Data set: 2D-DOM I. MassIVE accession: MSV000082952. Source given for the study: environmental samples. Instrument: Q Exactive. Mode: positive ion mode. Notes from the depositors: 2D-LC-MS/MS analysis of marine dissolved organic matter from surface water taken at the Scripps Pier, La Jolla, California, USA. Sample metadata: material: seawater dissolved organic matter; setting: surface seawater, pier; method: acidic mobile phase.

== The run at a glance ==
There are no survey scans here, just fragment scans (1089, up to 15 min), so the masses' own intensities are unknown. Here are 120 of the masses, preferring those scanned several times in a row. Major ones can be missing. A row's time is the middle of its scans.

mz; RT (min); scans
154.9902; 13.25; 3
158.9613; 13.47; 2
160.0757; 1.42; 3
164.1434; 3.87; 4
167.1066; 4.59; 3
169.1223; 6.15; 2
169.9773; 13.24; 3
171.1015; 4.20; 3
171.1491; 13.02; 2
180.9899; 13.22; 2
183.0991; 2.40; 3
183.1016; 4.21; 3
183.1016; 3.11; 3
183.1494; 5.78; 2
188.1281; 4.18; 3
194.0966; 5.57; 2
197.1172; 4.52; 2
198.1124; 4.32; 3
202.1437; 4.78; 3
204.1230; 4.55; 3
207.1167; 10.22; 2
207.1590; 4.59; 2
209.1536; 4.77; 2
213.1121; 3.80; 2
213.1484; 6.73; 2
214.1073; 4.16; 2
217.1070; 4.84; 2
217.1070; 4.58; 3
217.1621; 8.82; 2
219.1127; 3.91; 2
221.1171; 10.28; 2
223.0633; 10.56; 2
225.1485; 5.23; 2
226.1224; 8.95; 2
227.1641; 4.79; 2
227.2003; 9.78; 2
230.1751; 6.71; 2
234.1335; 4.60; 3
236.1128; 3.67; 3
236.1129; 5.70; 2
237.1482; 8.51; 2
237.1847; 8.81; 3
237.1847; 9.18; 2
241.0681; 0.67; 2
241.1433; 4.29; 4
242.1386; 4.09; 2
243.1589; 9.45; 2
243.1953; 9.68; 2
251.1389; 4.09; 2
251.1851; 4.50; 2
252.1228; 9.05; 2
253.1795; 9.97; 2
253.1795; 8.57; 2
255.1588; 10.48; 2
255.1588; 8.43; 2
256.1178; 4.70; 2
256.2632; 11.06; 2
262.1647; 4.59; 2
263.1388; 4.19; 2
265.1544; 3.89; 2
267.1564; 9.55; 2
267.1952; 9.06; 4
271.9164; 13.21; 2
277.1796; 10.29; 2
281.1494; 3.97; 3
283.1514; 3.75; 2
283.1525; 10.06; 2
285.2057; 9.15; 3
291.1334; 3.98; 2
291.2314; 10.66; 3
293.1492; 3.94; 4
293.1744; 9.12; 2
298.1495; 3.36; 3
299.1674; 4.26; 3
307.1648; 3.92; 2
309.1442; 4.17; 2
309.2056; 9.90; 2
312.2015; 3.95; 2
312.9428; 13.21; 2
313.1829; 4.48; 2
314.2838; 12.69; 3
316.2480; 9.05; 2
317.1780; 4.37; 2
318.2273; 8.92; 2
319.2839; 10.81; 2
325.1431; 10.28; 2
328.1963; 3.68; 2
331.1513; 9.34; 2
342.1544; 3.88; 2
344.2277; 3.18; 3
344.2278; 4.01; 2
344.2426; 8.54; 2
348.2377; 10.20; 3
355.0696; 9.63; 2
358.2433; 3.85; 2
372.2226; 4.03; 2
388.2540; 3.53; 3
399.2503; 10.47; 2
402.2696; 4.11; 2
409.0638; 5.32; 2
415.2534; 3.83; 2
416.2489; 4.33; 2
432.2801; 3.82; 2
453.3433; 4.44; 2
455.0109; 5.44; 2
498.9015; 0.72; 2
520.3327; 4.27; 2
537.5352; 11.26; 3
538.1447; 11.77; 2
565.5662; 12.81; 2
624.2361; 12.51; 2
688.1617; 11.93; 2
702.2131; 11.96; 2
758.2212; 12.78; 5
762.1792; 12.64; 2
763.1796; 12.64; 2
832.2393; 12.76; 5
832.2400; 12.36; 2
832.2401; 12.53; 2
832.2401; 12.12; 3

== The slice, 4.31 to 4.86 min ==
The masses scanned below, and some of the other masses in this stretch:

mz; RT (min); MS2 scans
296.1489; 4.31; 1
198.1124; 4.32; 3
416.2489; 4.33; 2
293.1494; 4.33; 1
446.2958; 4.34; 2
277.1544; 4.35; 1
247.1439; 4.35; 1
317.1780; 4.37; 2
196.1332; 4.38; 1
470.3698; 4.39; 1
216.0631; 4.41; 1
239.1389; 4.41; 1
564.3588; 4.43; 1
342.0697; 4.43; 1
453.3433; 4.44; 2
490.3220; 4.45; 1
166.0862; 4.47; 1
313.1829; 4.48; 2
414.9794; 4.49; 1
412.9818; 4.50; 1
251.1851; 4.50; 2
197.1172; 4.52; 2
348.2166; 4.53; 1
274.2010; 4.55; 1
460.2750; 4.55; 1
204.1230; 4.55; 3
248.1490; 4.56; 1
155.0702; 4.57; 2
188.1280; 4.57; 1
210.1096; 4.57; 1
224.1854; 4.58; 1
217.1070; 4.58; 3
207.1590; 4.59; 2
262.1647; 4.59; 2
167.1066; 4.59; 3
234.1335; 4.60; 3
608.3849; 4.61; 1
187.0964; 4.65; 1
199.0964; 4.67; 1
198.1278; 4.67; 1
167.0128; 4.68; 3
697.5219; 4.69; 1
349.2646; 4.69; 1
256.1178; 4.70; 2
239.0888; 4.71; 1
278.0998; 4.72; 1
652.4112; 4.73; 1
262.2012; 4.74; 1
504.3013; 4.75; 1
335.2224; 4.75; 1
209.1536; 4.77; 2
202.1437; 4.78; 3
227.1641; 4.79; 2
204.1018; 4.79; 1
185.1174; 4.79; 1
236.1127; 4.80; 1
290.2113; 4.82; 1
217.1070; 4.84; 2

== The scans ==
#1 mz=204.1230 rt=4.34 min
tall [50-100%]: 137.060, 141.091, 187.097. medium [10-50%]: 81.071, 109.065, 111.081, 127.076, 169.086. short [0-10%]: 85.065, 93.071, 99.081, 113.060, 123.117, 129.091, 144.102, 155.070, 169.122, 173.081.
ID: Ion formula C9H18NO4+; adduct and structure open.
Annotated peaks: m/z 81.071 C6H9+; m/z 99.081 C6H11O+; m/z 109.065 C7H9O+; m/z 111.081 C7H11O+; m/z 127.076 C7H11O2+; m/z 137.060 C8H9O2+; m/z 141.091 C8H13O2+; m/z 155.070 C8H11O3+; m/z 169.086 C9H13O3+; m/z 173.081 C8H13O4+; m/z 187.097 C9H15O4+

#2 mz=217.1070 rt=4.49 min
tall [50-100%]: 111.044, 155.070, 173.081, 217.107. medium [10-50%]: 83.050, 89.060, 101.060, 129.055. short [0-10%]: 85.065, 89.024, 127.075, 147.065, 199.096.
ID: Ion formula C10H17O5+; adduct and structure open.
Annotated peaks: m/z 83.050 C5H7O+; m/z 89.060 C4H9O2+; m/z 101.060 C5H9O2+; m/z 111.044 C6H7O2+; m/z 127.075 C7H11O2+; m/z 129.055 C6H9O3+; m/z 155.070 C8H11O3+; m/z 173.081 C8H13O4+; m/z 199.096 C10H15O4+; m/z 217.107 C10H17O5+ precursor

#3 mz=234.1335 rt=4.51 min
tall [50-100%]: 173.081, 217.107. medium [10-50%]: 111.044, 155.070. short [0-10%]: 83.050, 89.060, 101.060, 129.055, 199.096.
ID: Ion formula C10H20NO5+; adduct and structure open.
Annotated peaks: m/z 89.060 C4H9O2+; m/z 101.060 C5H9O2+; m/z 111.044 C6H7O2+; m/z 129.055 C6H9O3+; m/z 155.070 C8H11O3+; m/z 173.081 C8H13O4+; m/z 199.096 C10H15O4+; m/z 217.107 C10H17O5+

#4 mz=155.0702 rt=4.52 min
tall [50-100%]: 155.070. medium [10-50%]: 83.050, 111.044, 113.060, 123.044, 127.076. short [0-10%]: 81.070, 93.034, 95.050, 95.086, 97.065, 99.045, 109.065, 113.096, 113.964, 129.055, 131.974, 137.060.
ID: Ion formula C8H11O3+; adduct and structure open. May be an in-source fragment.
Annotated peaks: m/z 81.070 C6H9+; m/z 83.050 C5H7O+; m/z 93.034 C6H5O+; m/z 95.050 C6H7O+; m/z 97.065 C6H9O+; m/z 99.045 C5H7O2+; m/z 109.065 C7H9O+; m/z 111.044 C6H7O2+; m/z 113.060 C6H9O2+; m/z 123.044 C7H7O2+; m/z 127.076 C7H11O2+; m/z 129.055 C6H9O3+; m/z 137.060 C8H9O2+; m/z 155.070 C8H11O3+ precursor

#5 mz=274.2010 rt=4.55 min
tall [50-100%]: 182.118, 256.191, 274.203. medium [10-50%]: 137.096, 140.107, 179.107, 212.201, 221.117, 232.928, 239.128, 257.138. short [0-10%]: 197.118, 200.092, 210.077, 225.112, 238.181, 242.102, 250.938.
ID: Best ion formula, uncertain: C14H28NO4+.

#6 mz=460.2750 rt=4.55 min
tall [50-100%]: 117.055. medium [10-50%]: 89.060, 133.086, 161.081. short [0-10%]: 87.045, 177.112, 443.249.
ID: [M+NH4]+ of C19H38O11, probably COC(=O)COCCOCCOCCOCCOCCOCCOCCOCCO.
Annotated peaks: m/z 89.060 C4H9O2+ (piece *CCOCCO); m/z 117.055 C5H9O3+; m/z 133.086 C6H13O3+ (piece *CCOCCOCCO); m/z 161.081 C7H13O4+; m/z 177.112 C8H17O4+ (piece *CCOCCOCCOCCO); m/z 443.249 C19H39O11+
Possible structures for C19H38O11 [M+NH4]+ (probability): COC(=O)COCCOCCOCCOCCOCCOCCOCCOCCO 0.74; O=C(O)CCOCCOCCOCCOCCOCCOCCOCCOCCO 0.05; other 0.21

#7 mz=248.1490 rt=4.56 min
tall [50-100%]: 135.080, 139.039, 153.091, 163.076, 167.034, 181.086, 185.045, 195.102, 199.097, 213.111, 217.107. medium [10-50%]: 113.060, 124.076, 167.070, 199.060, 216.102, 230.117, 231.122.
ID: Best ion formula, uncertain: C11H22NO5+.
Annotated peaks: m/z 113.060 C6H9O2+; m/z 124.076 C7H10NO+; m/z 135.080 C9H11O+; m/z 153.091 C9H13O2+; m/z 163.076 C10H11O2+; m/z 167.070 C9H11O3+; m/z 181.086 C10H13O3+; m/z 195.102 C11H15O3+; m/z 199.097 C10H15O4+; m/z 213.111 C11H17O4+; m/z 217.107 C10H17O5+
Possible structures for C11H18O5 [M+NH4]+ (probability): Necpyrone B, COC1=CC(=O)OC(C(O)CCC(C)O)C1 0.10; Necpyrone D, CCC(O)CC(O)C1CC(OC)=CC(=O)O1 0.09; COC1OC(=O)C(C)C2C(O)CC(CO)C12 0.04; other 0.77

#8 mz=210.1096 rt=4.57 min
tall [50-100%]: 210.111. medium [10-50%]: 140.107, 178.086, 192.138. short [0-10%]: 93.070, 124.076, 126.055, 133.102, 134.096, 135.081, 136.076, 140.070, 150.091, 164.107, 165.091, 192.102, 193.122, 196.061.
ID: Ion formula C9H17NNaO3+; adduct and structure open. Another ion of the same compound would help confirm this.

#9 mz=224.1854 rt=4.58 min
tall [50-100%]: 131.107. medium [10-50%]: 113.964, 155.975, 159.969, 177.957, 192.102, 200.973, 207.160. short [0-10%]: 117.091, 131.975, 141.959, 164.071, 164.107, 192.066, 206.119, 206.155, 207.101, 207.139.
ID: C10H26NO4+; most likely C10H22O4 as [M+NH4]+. No structure assigned.
Annotated peaks: m/z 117.091 C6H13O2+; m/z 131.107 C7H15O2+; m/z 207.160 C10H23O4+
Possible structures for C10H22O4 [M+NH4]+ (probability): COCC(C)OCC(C)OCC(C)O 0.14; 3-[3-(3-methoxypropoxy)propoxy]propan-1-ol, COCCCOCCCOCCCO 0.05; other 0.81

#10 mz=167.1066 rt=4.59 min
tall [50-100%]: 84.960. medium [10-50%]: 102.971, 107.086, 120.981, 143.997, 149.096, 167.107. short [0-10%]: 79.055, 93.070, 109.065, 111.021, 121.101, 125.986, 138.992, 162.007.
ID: Best ion formula, uncertain: C10H15O2+. May be an in-source fragment. Some main peaks are unassigned, so the spectrum may be mixed.

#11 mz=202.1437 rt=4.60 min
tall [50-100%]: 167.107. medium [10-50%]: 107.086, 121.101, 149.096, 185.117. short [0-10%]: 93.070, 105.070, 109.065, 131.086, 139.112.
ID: C10H20NO3+; most likely C10H16O3 as [M+NH4]+. No structure assigned.
Annotated peaks: m/z 107.086 C8H11+; m/z 109.065 C7H9O+; m/z 121.101 C9H13+; m/z 139.112 C9H15O+; m/z 149.096 C10H13O+; m/z 167.107 C10H15O2+; m/z 185.117 C10H17O3+
Possible structures for C10H16O3 [M+NH4]+ (probability): CC(=O)CCCCC1CCC(=O)O1 (in silico) 0.17; CC(=O)CCC1CC(=O)OC1(C)C 0.03; 6,6-dimethyl-5-(2-oxopropyl)oxan-2-one, CC(=O)CC1CCC(=O)OC1(C)C 0.03; other 0.77

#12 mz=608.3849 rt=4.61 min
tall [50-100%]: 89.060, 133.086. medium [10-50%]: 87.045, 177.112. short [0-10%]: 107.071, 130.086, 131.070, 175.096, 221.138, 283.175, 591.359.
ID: Tentative: HO-PEG13-OH (C26H54O14, [M+NH4]+), C(COCCOCCOCCO)OCCOCCOCCOCCOCCOCCOCCOCCOCCO, or a close isomer.
Annotated peaks: m/z 87.045 C4H7O2+; m/z 89.060 C4H9O2+; m/z 133.086 C6H13O3+; m/z 177.112 C8H17O4+; m/z 221.138 C10H21O5+

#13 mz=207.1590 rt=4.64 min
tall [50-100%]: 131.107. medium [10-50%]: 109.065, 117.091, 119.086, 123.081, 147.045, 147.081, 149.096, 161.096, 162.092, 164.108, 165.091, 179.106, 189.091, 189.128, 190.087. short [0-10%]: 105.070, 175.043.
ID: Comes out with scan 9, and together they fit one molecule, C10H22O4, as [M+NH4]+ there and [M+H]+ here. So this ion is probably C10H23O4+.

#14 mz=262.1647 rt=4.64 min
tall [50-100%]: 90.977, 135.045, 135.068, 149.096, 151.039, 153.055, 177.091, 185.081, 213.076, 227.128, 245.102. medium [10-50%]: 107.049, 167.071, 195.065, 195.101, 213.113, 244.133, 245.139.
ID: Best ion formula, uncertain: C12H24NO5+. A better scan would help confirm this.
Annotated peaks: m/z 107.049 C7H7O+; m/z 135.045 C8H7O2+; m/z 135.068 C8H9NO+•; m/z 149.096 C10H13O+; m/z 167.071 C9H11O3+; m/z 177.091 C11H13O2+; m/z 185.081 C9H13O4+; m/z 195.101 C11H15O3+; m/z 213.113 C11H17O4+; m/z 227.128 C12H19O4+; m/z 245.139 C12H21O5+

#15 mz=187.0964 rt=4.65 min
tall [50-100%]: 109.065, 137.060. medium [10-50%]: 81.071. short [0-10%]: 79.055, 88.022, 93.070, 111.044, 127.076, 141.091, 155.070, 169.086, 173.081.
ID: Ion formula C9H15O4+; adduct and structure open.
Annotated peaks: m/z 81.071 C6H9+; m/z 109.065 C7H9O+; m/z 127.076 C7H11O2+; m/z 137.060 C8H9O2+; m/z 155.070 C8H11O3+

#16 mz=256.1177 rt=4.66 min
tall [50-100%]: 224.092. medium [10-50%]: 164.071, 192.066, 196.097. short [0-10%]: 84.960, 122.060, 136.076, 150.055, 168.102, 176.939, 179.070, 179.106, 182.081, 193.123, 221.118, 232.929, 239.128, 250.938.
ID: C12H18NO5+; most likely C12H17NO5 as [M+H]+. No structure assigned.
Annotated peaks: m/z 136.076 C8H10NO+; m/z 164.071 C9H10NO2+; m/z 182.081 C9H12NO3+; m/z 192.066 C10H10NO3+; m/z 196.097 C10H14NO3+; m/z 224.092 C11H14NO4+
Possible structures for C12H17NO5 [M+H]+ (probability): COC(=O)CCC1(C)C=C(CC(=O)OC)NC1=O 0.08; COC(=O)C=C1CNC(=O)C1(C)CCC(=O)OC 0.06; COC(=O)CCC1C(=O)NC2(C)OC(=O)CC12C 0.04; other 0.82

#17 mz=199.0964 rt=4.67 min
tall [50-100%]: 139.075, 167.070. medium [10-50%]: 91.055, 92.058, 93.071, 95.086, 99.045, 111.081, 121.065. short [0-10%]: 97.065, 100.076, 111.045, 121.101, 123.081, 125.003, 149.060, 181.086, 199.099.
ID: C10H15O4+; most likely C10H14O4 as [M+H]+. No structure assigned.
Annotated peaks: m/z 91.055 C7H7+; m/z 93.071 C7H9+; m/z 95.086 C7H11+; m/z 97.065 C6H9O+; m/z 99.045 C5H7O2+; m/z 111.045 C6H7O2+; m/z 111.081 C7H11O+; m/z 121.065 C8H9O+; m/z 121.101 C9H13+; m/z 123.081 C8H11O+; m/z 139.075 C8H11O2+; m/z 149.060 C9H9O2+; m/z 167.070 C9H11O3+; m/z 181.086 C10H13O3+; m/z 199.099 C10H15O4+ precursor

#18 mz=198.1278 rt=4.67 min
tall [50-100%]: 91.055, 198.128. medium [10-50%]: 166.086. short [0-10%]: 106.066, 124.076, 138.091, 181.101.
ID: Ion formula C14H16N+; adduct and structure open. Likely class: Benzene and substituted derivatives.
Annotated peaks: m/z 91.055 C7H7+; m/z 181.101 C14H13+; m/z 198.128 C14H16N+ precursor

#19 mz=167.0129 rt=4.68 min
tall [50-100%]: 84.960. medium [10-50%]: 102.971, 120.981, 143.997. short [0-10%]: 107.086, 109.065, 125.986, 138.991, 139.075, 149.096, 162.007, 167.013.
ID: Reads as inorganic or metal-containing ion.

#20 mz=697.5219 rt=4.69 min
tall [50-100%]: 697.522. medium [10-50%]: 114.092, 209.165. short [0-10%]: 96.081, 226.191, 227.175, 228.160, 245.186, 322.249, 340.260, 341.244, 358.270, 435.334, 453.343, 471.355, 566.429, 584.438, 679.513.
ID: [M+H]+ of C36H68N6O7, probably NCCCCCC(=O)NCCCCCC(=O)NCCCCCC(=O)NCCCCCC(=O)NCCCCCC(=O)NCCCCCC(=O)O.
Annotated peaks: m/z 96.081 C6H10N+; m/z 114.092 C6H12NO+ (piece *C(=O)CCCCCN); m/z 209.165 C12H21N2O+; m/z 226.191 C12H24N3O+; m/z 227.175 C12H23N2O2+ (piece *C(=O)CCCCCNC(=O)CCCCCN); m/z 228.160 C12H22NO3+ (piece *CCCCCC(=O)NCCCCCC(=O)O); m/z 245.186 C12H25N2O3+ (piece *NCCCCCC(=O)NCCCCCC(=O)O); m/z 322.249 C18H32N3O2+; m/z 340.260 C18H34N3O3+ (piece *C(=O)CCCCCNC(=O)CCCCCNC(=O)CCCCCN); m/z 341.244 C18H33N2O4+ (piece *CCCCCC(=O)NCCCCCC(=O)NCCCCCC(=O)O); m/z 358.270 C18H36N3O4+ (piece *NCCCCCC(=O)NCCCCCC(=O)NCCCCCC(=O)O); m/z 435.334 C24H43N4O3+; m/z 453.343 C24H45N4O4+ (piece *C(=O)CCCCCNC(=O)CCCCCNC(=O)CCCCCNC(=O)CCCCCN); m/z 471.355 C24H47N4O5+ (piece *NCCCCCC(=O)NCCCCCC(=O)NCCCCCC(=O)NCCCCCC(=O)O); m/z 566.429 C30H56N5O5+; m/z 584.438 C30H58N5O6+; m/z 679.513 C36H67N6O6+; m/z 697.522 C36H69N6O7+ precursor
Possible structures for C36H68N6O7 [M+H]+ (probability): NCCCCCC(=O)NCCCCCC(=O)NCCCCCC(=O)NCCCCCC(=O)NCCCCCC(=O)NCCCCCC(=O)O 0.79; other 0.21

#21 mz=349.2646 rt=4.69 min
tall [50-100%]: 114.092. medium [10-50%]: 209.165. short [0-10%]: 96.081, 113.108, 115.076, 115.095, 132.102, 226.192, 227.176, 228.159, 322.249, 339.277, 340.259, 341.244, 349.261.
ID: Small ions: 114.092 C6H12NO+, 96.081 C6H10N+.

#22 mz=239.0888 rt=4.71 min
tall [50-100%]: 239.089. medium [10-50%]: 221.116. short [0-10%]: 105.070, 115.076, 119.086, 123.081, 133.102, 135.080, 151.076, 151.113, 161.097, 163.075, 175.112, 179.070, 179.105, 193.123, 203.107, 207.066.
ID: Ion formula C10H16NaO5+; adduct and structure open. Another ion of the same compound would help confirm this.
Annotated peaks: m/z 105.070 C8H9+; m/z 115.076 C6H11O2+; m/z 119.086 C9H11+; m/z 123.081 C8H11O+; m/z 135.080 C9H11O+; m/z 151.076 C9H11O2+; m/z 163.075 C10H11O2+; m/z 179.070 C10H11O3+; m/z 239.089 C10H16NaO5+ precursor

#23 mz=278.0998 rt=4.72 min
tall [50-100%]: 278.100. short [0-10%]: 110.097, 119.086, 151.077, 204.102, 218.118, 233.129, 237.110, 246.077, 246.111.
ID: Appears at about the same time as scan 16, and the two masses fit one molecule, C12H17NO5, as [M+H]+ there and [M+Na]+ here. So this ion is probably C12H17NNaO5+.

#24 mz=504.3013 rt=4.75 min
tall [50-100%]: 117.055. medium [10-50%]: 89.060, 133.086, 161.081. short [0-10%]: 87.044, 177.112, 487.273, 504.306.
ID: [M+NH4]+ of C21H42O12, probably COC(=O)COCCOCCOCCOCCOCCOCCOCCOCCOCCO.
Annotated peaks: m/z 89.060 C4H9O2+ (piece *CCOCCO); m/z 117.055 C5H9O3+; m/z 133.086 C6H13O3+ (piece *CCOCCOCCO); m/z 161.081 C7H13O4+; m/z 177.112 C8H17O4+ (piece *CCOCCOCCOCCO); m/z 504.306 C21H46NO12+ precursor
Possible structures for C21H42O12 [M+NH4]+ (probability): COC(=O)COCCOCCOCCOCCOCCOCCOCCOCCOCCO 0.79; other 0.21

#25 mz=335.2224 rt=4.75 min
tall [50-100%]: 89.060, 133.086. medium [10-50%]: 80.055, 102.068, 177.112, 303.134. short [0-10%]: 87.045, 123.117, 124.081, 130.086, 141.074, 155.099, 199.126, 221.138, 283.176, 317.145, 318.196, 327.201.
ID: C20H31O4+; most likely C20H30O4 as [M+H]+. No structure assigned.
Annotated peaks: m/z 87.045 C4H7O2+; m/z 123.117 C9H15+
Possible structures for C20H30O4 [M+H]+ (probability): Prostaglandin J2, CCCCCC(O)C=CC1C(=O)C=CC1CC=CCCCC(=O)O 0.27; other 0.73

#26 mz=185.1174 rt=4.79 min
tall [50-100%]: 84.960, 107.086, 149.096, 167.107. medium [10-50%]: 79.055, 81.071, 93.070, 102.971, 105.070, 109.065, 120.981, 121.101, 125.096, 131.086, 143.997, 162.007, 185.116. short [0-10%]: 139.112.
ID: Elutes with scan 11, and together they fit one molecule, C10H16O3, as [M+NH4]+ there and [M+H]+ here. The ion is then C10H17O3+.
Annotated peaks: m/z 79.055 C6H7+; m/z 81.071 C6H9+; m/z 93.070 C7H9+; m/z 105.070 C8H9+; m/z 107.086 C8H11+; m/z 109.065 C7H9O+; m/z 121.101 C9H13+; m/z 125.096 C8H13O+; m/z 131.086 C10H11+; m/z 139.112 C9H15O+; m/z 149.096 C10H13O+; m/z 167.107 C10H15O2+; m/z 185.116 C10H17O3+ precursor

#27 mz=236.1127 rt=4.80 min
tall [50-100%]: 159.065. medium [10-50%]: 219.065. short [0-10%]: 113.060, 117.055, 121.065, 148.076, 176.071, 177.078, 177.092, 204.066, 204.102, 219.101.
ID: Best ion formula, uncertain: C9H18NO6+. A better scan would help confirm this.
Annotated peaks: m/z 121.065 C8H9O+; m/z 159.065 C7H11O4+
Possible structures for C9H14O6 [M+NH4]+ (probability): triacetin, CC(=O)OCC(COC(C)=O)OC(C)=O 0.24; other 0.76

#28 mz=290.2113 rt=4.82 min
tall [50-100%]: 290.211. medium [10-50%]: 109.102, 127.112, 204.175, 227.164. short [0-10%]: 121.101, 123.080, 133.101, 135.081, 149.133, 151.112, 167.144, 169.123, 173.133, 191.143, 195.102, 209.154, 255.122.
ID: Ion formula C18H28NO2+; adduct and structure open.
Annotated peaks: m/z 109.102 C8H13+; m/z 121.101 C9H13+; m/z 123.080 C8H11O+; m/z 127.112 C8H15O+; m/z 133.101 C10H13+; m/z 135.081 C9H11O+; m/z 149.133 C11H17+; m/z 151.112 C10H15O+; m/z 167.144 C11H19O+; m/z 169.123 C10H17O2+; m/z 173.133 C13H17+; m/z 191.143 C13H19O+; m/z 204.175 C14H22N+; m/z 209.154 C13H21O2+; m/z 290.211 C18H28NO2+ precursor

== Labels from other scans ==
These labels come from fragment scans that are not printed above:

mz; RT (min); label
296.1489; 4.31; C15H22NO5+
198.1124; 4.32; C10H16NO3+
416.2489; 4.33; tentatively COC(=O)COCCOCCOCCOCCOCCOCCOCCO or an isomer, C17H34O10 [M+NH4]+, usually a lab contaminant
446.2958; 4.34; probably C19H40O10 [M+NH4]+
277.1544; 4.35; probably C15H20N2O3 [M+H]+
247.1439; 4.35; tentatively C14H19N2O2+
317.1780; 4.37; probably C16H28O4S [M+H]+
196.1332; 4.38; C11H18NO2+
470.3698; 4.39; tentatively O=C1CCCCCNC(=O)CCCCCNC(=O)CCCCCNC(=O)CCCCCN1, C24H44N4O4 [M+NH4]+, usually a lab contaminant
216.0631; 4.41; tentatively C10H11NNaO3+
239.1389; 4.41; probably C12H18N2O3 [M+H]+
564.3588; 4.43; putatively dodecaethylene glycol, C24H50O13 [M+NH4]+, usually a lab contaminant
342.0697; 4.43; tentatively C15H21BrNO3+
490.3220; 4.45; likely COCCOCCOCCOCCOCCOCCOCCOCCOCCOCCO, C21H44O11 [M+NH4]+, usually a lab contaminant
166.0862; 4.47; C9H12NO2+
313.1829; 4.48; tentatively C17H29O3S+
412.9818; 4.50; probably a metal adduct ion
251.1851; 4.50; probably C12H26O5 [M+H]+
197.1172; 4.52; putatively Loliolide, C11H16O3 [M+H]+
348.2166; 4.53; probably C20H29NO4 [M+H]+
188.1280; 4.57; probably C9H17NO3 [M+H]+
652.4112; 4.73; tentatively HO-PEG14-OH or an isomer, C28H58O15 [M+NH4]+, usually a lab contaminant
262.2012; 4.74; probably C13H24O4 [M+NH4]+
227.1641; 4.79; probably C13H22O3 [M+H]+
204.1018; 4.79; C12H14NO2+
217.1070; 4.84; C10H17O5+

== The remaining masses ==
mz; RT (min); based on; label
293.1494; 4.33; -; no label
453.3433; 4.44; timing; probably [M+H]+ of the molecule that gives 470.3698 (tentatively O=C1CCCCCNC(=O)CCCCCNC(=O)CCCCCNC(=O)CCCCCN1), usually a lab contaminant
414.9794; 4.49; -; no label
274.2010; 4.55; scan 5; tentatively C14H28NO4+
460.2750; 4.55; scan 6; likely COC(=O)COCCOCCOCCOCCOCCOCCOCCOCCO, C19H38O11 [M+NH4]+, usually a lab contaminant
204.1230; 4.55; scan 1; C9H18NO4+
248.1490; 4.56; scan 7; tentatively C11H22NO5+
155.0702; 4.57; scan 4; C8H11O3+
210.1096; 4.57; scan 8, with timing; probably [M+Na]+ of the molecule that gives 188.1280 (C9H17NO3)
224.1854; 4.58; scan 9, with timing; probably [M+NH4]+ of the molecule that gives 207.1590 (C10H22O4)
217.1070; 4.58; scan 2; C10H17O5+
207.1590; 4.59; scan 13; probably C10H22O4 [M+H]+
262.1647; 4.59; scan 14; tentatively C12H24NO5+
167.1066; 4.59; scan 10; tentatively C10H15O2+ (the spectrum may be mixed)
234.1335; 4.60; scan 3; C10H20NO5+
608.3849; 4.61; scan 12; tentatively HO-PEG13-OH or an isomer, C26H54O14 [M+NH4]+, usually a lab contaminant
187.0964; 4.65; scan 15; C9H15O4+
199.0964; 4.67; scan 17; probably C10H14O4 [M+H]+
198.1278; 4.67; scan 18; C14H16N+
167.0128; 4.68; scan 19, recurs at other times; probably an inorganic or metal-containing ion (perhaps background, or a peak's tail)
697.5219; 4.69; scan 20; likely NCCCCCC(=O)NCCCCCC(=O)NCCCCCC(=O)NCCCCCC(=O)NCCCCCC(=O)NCCCCCC(=O)O, C36H68N6O7 [M+H]+, usually a lab contaminant
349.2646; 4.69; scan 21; no label
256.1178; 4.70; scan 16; probably C12H17NO5 [M+H]+
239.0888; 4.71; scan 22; probably C10H16NaO5+
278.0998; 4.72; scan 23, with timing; probably [M+Na]+ of the molecule that gives 256.1178 (C12H17NO5)
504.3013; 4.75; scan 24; likely COC(=O)COCCOCCOCCOCCOCCOCCOCCOCCOCCO, C21H42O12 [M+NH4]+, usually a lab contaminant
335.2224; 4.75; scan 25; probably C20H30O4 [M+H]+
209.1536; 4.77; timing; probably [M+H-H2O]+ of the molecule that gives 227.1641 (C13H22O3)
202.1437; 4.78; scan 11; probably C10H16O3 [M+NH4]+
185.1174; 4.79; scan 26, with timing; probably [M+H]+ of the molecule that gives 202.1437 (C10H16O3)
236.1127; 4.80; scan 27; tentatively C9H18NO6+
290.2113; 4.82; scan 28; C18H28NO2+

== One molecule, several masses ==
- At 4.39 min, 2 masses probably come from one molecule, tentatively O=C1CCCCCNC(=O)CCCCCNC(=O)CCCCCNC(=O)CCCCCN1 (C24H44N4O4), usually a lab contaminant: 470.3698 [M+NH4]+ and 453.3433 [M+H]+.
- At 4.57 min, 2 masses probably come from one molecule, C9H17NO3: 188.1280 [M+H]+ and 210.1096 [M+Na]+.
- At 4.59 min, 2 masses probably come from one molecule, C10H22O4: 207.1590 [M+H]+ and 224.1854 [M+NH4]+.
- At 4.70 min, 2 masses probably come from one molecule, C12H17NO5: 256.1178 [M+H]+ and 278.0998 [M+Na]+.
- At 4.78 min, 2 masses probably come from one molecule, C10H16O3: 202.1437 [M+NH4]+ and 185.1174 [M+H]+.
- At 4.79 min, 2 masses probably come from one molecule, C13H22O3: 227.1641 [M+H]+ and 209.1536 [M+H-H2O]+.